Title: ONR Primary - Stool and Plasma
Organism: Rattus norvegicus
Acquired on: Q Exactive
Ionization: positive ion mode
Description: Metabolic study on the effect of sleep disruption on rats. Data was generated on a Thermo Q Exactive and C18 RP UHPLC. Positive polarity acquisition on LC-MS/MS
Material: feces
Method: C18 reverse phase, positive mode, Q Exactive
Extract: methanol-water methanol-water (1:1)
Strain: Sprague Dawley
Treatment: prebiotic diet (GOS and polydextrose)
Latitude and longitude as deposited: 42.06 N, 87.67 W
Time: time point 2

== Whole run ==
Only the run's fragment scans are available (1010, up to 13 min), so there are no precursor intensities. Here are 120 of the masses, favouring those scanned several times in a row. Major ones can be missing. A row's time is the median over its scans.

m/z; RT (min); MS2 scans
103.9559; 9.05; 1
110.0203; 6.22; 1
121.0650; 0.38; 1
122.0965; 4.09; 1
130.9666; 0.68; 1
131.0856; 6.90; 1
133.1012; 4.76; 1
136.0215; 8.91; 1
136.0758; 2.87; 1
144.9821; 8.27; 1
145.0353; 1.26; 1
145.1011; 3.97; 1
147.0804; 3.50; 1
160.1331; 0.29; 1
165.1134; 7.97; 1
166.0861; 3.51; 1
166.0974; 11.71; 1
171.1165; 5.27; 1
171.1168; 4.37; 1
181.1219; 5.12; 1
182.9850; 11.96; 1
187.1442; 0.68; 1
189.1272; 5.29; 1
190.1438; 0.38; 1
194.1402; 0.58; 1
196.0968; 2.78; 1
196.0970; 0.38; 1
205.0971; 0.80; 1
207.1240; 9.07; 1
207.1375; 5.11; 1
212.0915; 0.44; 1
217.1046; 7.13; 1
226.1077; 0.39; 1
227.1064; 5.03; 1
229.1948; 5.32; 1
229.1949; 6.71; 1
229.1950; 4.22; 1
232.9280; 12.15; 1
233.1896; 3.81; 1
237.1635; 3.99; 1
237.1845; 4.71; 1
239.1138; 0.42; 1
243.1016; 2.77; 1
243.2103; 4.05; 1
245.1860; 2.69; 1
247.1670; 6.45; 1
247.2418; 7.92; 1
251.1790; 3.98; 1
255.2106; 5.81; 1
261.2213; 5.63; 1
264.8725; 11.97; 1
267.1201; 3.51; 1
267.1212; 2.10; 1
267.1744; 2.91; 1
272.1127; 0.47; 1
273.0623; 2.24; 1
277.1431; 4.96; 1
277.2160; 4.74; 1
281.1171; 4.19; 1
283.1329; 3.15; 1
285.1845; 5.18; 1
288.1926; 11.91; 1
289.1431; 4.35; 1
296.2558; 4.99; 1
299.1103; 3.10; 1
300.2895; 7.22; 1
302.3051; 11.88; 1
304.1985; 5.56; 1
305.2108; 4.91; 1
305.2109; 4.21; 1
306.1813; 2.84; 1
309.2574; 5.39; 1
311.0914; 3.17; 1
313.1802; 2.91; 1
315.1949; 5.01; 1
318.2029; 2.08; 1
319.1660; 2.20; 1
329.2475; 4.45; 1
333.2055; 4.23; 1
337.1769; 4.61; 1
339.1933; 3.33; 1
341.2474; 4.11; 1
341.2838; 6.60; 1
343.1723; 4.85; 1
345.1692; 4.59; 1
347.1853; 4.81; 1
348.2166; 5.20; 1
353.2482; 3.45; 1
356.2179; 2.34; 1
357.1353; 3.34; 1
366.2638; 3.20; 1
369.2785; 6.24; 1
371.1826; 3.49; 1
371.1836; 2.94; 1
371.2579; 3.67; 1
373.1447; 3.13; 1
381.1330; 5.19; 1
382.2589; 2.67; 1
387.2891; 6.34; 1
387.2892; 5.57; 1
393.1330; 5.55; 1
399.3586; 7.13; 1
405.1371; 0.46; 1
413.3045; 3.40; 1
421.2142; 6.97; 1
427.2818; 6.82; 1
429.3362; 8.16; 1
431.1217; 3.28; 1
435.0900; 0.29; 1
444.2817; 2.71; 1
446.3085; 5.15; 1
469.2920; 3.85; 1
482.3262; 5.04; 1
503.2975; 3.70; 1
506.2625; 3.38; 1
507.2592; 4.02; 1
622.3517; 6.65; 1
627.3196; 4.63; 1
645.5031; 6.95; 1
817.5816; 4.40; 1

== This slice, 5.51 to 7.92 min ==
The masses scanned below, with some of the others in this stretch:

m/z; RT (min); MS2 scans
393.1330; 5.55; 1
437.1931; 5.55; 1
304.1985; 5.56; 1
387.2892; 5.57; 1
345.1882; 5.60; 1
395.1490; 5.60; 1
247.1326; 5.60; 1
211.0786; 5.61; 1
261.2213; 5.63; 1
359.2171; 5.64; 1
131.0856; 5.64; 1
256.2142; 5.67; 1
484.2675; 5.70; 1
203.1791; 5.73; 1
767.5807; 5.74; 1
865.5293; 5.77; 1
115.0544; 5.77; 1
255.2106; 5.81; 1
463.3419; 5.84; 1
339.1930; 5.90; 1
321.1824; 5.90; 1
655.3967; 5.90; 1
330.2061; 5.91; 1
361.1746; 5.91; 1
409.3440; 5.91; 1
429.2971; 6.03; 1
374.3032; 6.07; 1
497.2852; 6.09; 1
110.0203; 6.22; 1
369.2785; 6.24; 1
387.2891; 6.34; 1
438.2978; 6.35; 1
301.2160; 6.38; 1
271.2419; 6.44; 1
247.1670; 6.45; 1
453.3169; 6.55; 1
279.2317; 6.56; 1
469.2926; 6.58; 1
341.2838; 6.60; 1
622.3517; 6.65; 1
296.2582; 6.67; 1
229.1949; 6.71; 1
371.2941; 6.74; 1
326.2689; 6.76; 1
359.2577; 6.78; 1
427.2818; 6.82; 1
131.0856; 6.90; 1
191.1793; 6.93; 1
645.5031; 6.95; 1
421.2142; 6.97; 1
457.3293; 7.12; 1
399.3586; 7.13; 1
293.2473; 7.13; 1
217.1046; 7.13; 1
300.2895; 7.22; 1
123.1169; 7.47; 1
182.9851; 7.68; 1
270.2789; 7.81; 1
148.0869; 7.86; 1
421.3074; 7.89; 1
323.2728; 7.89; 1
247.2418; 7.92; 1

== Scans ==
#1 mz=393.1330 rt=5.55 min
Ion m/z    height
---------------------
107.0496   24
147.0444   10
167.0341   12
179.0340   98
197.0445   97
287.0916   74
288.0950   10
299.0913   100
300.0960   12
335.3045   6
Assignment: C23H21O6+; most likely C23H20O6 as [M+H]+. No structure assigned.
Structure candidates for C23H20O6 [M+H]+, most likely first: COc1cc(O)c(Cc2ccccc2O)c(O)c1C(=O)C=Cc1ccc(O)cc1: 0.17; methylphelligrin A, COc1cc2c(c(O)c1Cc1ccccc1O)C(=O)CC(c1ccc(O)cc1)O2: 0.14; Methylphelligrin B, COc1cc(O)c2c(c1Cc1ccccc1O)OC(c1ccc(O)cc1)CC2=O: 0.11; COc1cc(O)c(Cc2ccccc2O)c2c1C(=O)CC(c1ccc(O)cc1)O2 (in silico): 0.10; not listed: 0.48
Peaks: m/z 299.0913 C17H15O5+ loss of C6H6O; m/z 287.0916 C16H15O5+ loss of C7H6O; m/z 197.0445 C9H9O5+ loss of C14H12O; m/z 179.0340 C9H7O4+; m/z 167.0341 C8H7O4+; m/z 147.0444 C9H7O2+; m/z 107.0496 C7H7O+

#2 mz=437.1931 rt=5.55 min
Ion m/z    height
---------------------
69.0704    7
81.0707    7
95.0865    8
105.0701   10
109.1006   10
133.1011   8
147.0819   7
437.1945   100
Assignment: Ion formula probably C24H30NaO6+.
Structure candidates for C24H30O6 [M+Na]+, most likely first: CC(=O)Oc1cc2c(cc1OC(C)=O)C1CCC3(C)C(OC(C)=O)CCC3C1CC2: 0.11; not listed: 0.89
Peaks: m/z 437.1945 C24H30NaO6+ (precursor); m/z 133.1011 C10H13+; m/z 109.1006 C8H13+; m/z 105.0701 C8H9+; m/z 95.0865 C7H11+; m/z 81.0707 C6H9+; m/z 69.0704 C5H9+

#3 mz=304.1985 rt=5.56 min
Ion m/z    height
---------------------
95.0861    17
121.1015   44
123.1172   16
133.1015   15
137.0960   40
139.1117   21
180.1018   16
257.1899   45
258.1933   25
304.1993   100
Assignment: Mass differences fit CH2O2 to 258.1933. Fragments with one fitting formula: 139.1117 C9H15O+, 137.0960 C9H13O+, 133.1015 C10H13+, 123.1172 C9H15+, 121.1015 C9H13+, 95.0861 C7H11+.

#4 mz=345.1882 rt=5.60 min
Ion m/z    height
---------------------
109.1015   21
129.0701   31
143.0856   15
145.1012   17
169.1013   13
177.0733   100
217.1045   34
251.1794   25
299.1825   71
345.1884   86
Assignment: C21H29O2S+; most likely C21H28O2S as [M+H]+. No structure assigned. Class: Prenol lipids.
Peaks: m/z 345.1884 C21H29O2S+ (precursor); m/z 299.1825 C20H27S+ loss of CH2O2; m/z 251.1794 C19H23+ loss of C2H6O2S; m/z 217.1045 C14H17S+ loss of C7H12O2; m/z 177.0733 C11H13S+ loss of C10H16O2; m/z 169.1013 C13H13+ loss of C8H16O2S; m/z 145.1012 C11H13+; m/z 143.0856 C11H11+; m/z 129.0701 C10H9+; m/z 109.1015 C8H13+

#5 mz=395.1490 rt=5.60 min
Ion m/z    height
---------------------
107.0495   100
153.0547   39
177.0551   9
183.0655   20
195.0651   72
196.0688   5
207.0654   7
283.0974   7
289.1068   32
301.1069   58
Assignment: [M+H]+ of C23H22O6; best candidate, uncertain: COc1cc(O)c(Cc2ccccc2O)c(O)c1C(=O)CCc1ccc(O)cc1.
Structure candidates for C23H22O6 [M+H]+, most likely first: COc1cc(O)c(Cc2ccccc2O)c(O)c1C(=O)CCc1ccc(O)cc1: 0.59; not listed: 0.41
Peaks: m/z 301.1069 C17H17O5+ loss of C6H6O; m/z 289.1068 C16H17O5+ loss of C7H6O; m/z 283.0974 C17H15O4+ loss of C6H8O2; m/z 207.0654 C11H11O4+ loss of C12H12O2; m/z 195.0651 C10H11O4+; m/z 183.0655 C9H11O4+; m/z 177.0551 C10H9O3+; m/z 153.0547 C8H9O3+; m/z 107.0495 C7H7O+

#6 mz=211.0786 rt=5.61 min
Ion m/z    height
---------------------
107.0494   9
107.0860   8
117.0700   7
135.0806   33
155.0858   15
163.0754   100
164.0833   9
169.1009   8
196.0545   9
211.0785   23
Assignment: C11H15O2S+; most likely C11H14O2S as [M+H]+. No structure assigned.
Peaks: m/z 211.0785 C11H15O2S+ (precursor); m/z 163.0754 C10H11O2+ loss of CH4S; m/z 135.0806 C9H11O+ loss of C2H4OS; m/z 117.0700 C9H9+ loss of C2H6O2S; m/z 107.0860 C8H11+ loss of C3H4O2S; m/z 107.0494 C7H7O+ loss of C4H8OS

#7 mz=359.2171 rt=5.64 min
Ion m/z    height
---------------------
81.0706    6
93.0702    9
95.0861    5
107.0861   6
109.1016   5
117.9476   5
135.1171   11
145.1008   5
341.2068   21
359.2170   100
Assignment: Ion formula probably C17H31N2O6+. A better scan would help confirm this.
Structure candidates for C17H30N2O6 [M+H]+, most likely first: Bengamide E, COC(C(=O)NC1CCCCNC1=O)C(O)C(O)C(O)C=CC(C)C: 0.14; CCC12CN3CC(CC)(CN(C1)C3C(O)C(O)C(O)C(O)CO)C2=O: 0.06; COC(C(=O)N1CCCCC(N)C1=O)C(O)C(O)C(O)C=CC(C)C: 0.03; not listed: 0.77
Peaks: m/z 359.2170 C17H31N2O6+ (precursor); m/z 341.2068 C17H29N2O5+ loss of H2O; m/z 145.1008 C11H13+; m/z 135.1171 C10H15+; m/z 109.1016 C8H13+; m/z 107.0861 C8H11+; m/z 95.0861 C7H11+; m/z 93.0702 C7H9+; m/z 81.0706 C6H9+

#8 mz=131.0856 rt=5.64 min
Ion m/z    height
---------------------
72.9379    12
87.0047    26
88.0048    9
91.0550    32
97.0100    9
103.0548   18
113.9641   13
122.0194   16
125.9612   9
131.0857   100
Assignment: Mass differences fit C2H4 to 103.0548. Fragments with one fitting formula: 103.0548 C8H7+.

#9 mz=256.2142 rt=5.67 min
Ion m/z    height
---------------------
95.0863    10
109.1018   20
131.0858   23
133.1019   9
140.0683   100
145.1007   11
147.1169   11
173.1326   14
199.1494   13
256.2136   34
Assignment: Ion formula probably C19H27+. The selected precursor is its M+1 isotope peak.

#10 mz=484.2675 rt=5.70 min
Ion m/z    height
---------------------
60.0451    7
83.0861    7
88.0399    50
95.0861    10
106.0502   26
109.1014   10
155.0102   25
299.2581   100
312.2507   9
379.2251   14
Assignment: A weak lead: LPS 15:0, C21H42NO9P, [M+H]+.
Peaks: m/z 379.2251 C18H36O6P+ loss of C3H7NO3; m/z 299.2581 C18H35O3+ loss of C3H8NO6P; m/z 155.0102 C3H8O5P+; m/z 109.1014 C8H13+; m/z 106.0502 C3H8NO3+; m/z 95.0861 C7H11+; m/z 88.0399 C3H6NO2+; m/z 83.0861 C6H11+; m/z 60.0451 C2H6NO+

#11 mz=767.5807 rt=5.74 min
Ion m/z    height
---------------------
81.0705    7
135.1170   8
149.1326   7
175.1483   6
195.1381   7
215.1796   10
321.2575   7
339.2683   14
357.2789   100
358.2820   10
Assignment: [M+H]+ of C48H78O7; a weak lead is CC(CCC(=O)OC1CCC2(C)C(CCC3C2CC(O)C2(C)C(C(C)CCC(=O)O)CCC32)C1)C1CCC2C3CCC4CC(O)CCC4(C)C3CC(O)C12C or something close to it.
Peaks: m/z 357.2789 C24H37O2+; m/z 339.2683 C24H35O+; m/z 321.2575 C24H33+; m/z 215.1796 C16H23+; m/z 195.1381 C12H19O2+; m/z 175.1483 C13H19+; m/z 149.1326 C11H17+; m/z 135.1170 C10H15+; m/z 81.0705 C6H9+

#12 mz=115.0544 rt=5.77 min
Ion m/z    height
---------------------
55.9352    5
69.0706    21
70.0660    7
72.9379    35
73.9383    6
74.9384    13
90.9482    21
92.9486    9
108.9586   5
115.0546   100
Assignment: Not annotated.

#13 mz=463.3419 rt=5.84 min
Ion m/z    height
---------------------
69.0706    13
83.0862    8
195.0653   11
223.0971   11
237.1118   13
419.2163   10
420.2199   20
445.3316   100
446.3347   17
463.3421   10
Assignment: Ion formula probably C28H47O5+.
Peaks: m/z 463.3421 C28H47O5+ (precursor); m/z 445.3316 C28H45O4+ loss of H2O; m/z 237.1118 C13H17O4+; m/z 223.0971 C12H15O4+; m/z 195.0653 C10H11O4+; m/z 83.0862 C6H11+; m/z 69.0706 C5H9+

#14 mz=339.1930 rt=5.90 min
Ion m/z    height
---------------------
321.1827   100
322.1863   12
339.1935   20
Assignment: Ion formula probably C20H28NaO3+.
Peaks: m/z 339.1935 C20H28NaO3+ (precursor); m/z 321.1827 C20H26NaO2+ loss of H2O

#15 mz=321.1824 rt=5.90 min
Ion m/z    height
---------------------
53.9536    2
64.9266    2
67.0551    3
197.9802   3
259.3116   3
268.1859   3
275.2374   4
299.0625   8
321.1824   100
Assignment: The ion is C20H26NaO2+. Another ion of the same compound would help confirm this.

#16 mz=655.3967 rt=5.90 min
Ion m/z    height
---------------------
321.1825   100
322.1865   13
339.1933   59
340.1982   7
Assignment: Ion formula probably C40H56NaO6+.
Peaks: m/z 339.1933 C20H28NaO3+; m/z 321.1825 C20H26NaO2+

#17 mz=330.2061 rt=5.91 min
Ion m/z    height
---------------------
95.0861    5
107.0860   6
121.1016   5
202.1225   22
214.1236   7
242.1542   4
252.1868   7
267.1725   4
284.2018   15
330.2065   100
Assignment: C20H28NO3+; most likely C20H27NO3 as [M+H]+. No structure assigned.
Peaks: m/z 330.2065 C20H28NO3+ (precursor); m/z 284.2018 C19H26NO+ loss of CH2O2; m/z 242.1542 C16H20NO+ loss of C4H8O2; m/z 214.1236 C14H16NO+ loss of C6H12O2; m/z 202.1225 C13H16NO+ loss of C7H12O2; m/z 121.1016 C9H13+; m/z 107.0860 C8H11+; m/z 95.0861 C7H11+

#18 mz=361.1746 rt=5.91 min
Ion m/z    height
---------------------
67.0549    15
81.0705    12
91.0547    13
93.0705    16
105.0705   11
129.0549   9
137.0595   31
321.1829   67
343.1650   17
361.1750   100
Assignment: Mass differences fit H2O to 343.1650. Fragments with one fitting formula: 129.0549 C6H9O3+, 105.0705 C8H9+, 93.0705 C7H9+, 91.0547 C7H7+, 81.0705 C6H9+, 67.0549 C5H7+. Tentative formulas, best first: C15H31NaO6P+, score 0.31.

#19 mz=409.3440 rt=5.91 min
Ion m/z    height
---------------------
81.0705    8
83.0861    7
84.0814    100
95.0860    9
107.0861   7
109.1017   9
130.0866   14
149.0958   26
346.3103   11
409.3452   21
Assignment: A weak lead: FA 18:2 amide of lysine, C24H44N2O3, [M+H]+.
Peaks: m/z 409.3452 C24H45N2O3+ (precursor); m/z 346.3103 C23H40NO+ loss of CH5NO2; m/z 149.0958 C10H13O+; m/z 130.0866 C6H12NO2+; m/z 109.1017 C8H13+; m/z 107.0861 C8H11+; m/z 95.0860 C7H11+; m/z 84.0814 C5H10N+; m/z 83.0861 C6H11+; m/z 81.0705 C6H9+

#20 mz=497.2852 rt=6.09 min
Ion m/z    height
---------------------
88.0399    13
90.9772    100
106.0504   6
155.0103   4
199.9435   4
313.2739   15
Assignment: Fragments with one fitting formula: 106.0504 C3H8NO3+, 88.0399 C3H6NO2+.

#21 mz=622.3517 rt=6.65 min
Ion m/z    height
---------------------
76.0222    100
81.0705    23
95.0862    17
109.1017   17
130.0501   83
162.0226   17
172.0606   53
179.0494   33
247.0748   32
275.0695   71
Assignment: Ion formula probably C32H52N3O7S+.
Peaks: m/z 247.0748 C9H15N2O4S+; m/z 172.0606 C7H10NO4+; m/z 162.0226 C5H8NO3S+; m/z 130.0501 C5H8NO3+; m/z 109.1017 C8H13+; m/z 95.0862 C7H11+; m/z 81.0705 C6H9+; m/z 76.0222 C2H6NS+

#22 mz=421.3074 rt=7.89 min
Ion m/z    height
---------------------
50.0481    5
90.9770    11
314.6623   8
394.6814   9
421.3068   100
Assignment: The ion is C27H42NaO2+. Another ion of the same compound would help confirm this.

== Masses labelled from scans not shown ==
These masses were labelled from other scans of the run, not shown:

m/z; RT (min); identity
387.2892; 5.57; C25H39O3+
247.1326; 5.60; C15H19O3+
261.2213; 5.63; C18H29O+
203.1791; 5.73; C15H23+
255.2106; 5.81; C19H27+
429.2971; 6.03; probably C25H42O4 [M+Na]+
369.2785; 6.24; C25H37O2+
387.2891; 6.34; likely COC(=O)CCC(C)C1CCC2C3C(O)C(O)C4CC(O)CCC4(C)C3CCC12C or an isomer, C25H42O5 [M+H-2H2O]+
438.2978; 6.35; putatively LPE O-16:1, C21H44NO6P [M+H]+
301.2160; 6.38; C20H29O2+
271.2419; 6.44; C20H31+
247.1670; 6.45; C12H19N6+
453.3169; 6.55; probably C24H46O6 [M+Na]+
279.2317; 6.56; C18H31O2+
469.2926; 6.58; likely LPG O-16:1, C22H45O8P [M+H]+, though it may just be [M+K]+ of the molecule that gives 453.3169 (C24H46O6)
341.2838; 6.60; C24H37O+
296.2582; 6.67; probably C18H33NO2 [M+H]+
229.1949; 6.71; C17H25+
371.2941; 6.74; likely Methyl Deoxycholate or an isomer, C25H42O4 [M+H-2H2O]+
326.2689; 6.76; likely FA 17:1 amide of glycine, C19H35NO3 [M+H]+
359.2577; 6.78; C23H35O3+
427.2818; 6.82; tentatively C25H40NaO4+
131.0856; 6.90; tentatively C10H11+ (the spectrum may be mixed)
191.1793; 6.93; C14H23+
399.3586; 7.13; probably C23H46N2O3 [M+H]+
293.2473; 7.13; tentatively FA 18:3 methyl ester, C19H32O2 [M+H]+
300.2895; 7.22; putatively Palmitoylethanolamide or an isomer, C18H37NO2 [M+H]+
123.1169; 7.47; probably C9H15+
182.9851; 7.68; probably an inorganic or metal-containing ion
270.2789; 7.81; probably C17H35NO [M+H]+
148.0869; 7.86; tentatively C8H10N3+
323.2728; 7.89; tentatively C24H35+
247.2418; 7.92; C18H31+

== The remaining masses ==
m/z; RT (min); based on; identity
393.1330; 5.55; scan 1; probably C23H20O6 [M+H]+
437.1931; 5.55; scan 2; tentatively C24H30NaO6+
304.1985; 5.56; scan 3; unassigned
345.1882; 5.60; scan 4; probably C21H28O2S [M+H]+
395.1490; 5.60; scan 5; tentatively COc1cc(O)c(Cc2ccccc2O)c(O)c1C(=O)CCc1ccc(O)cc1, C23H22O6 [M+H]+
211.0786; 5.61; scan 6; probably C11H14O2S [M+H]+
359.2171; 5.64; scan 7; tentatively C17H31N2O6+
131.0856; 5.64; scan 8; unassigned
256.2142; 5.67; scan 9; perhaps an isotope peak of C19H27+
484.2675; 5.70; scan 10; tentatively LPS 15:0, C21H42NO9P [M+H]+
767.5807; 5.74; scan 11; tentatively CC(CCC(=O)OC1CCC2(C)C(CCC3C2CC(O)C2(C)C(C(C)CCC(=O)O)CCC32)C1)C1CCC2C3CCC4CC(O)CCC4(C)C3CC(O)C12C or an isomer, C48H78O7 [M+H]+
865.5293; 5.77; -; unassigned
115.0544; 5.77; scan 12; unassigned
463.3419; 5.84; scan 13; tentatively C28H47O5+
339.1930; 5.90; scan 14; tentatively C20H28NaO3+
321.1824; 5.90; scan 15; probably C20H26NaO2+
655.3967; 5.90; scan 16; tentatively C40H56NaO6+
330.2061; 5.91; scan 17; probably C20H27NO3 [M+H]+
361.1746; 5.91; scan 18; unassigned
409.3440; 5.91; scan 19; tentatively FA 18:2 amide of lysine, C24H44N2O3 [M+H]+
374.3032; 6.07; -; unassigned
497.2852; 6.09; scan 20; unassigned
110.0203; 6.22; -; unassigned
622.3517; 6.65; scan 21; tentatively C32H52N3O7S+
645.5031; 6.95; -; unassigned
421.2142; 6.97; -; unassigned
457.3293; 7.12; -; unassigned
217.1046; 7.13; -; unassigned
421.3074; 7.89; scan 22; probably C27H42NaO2+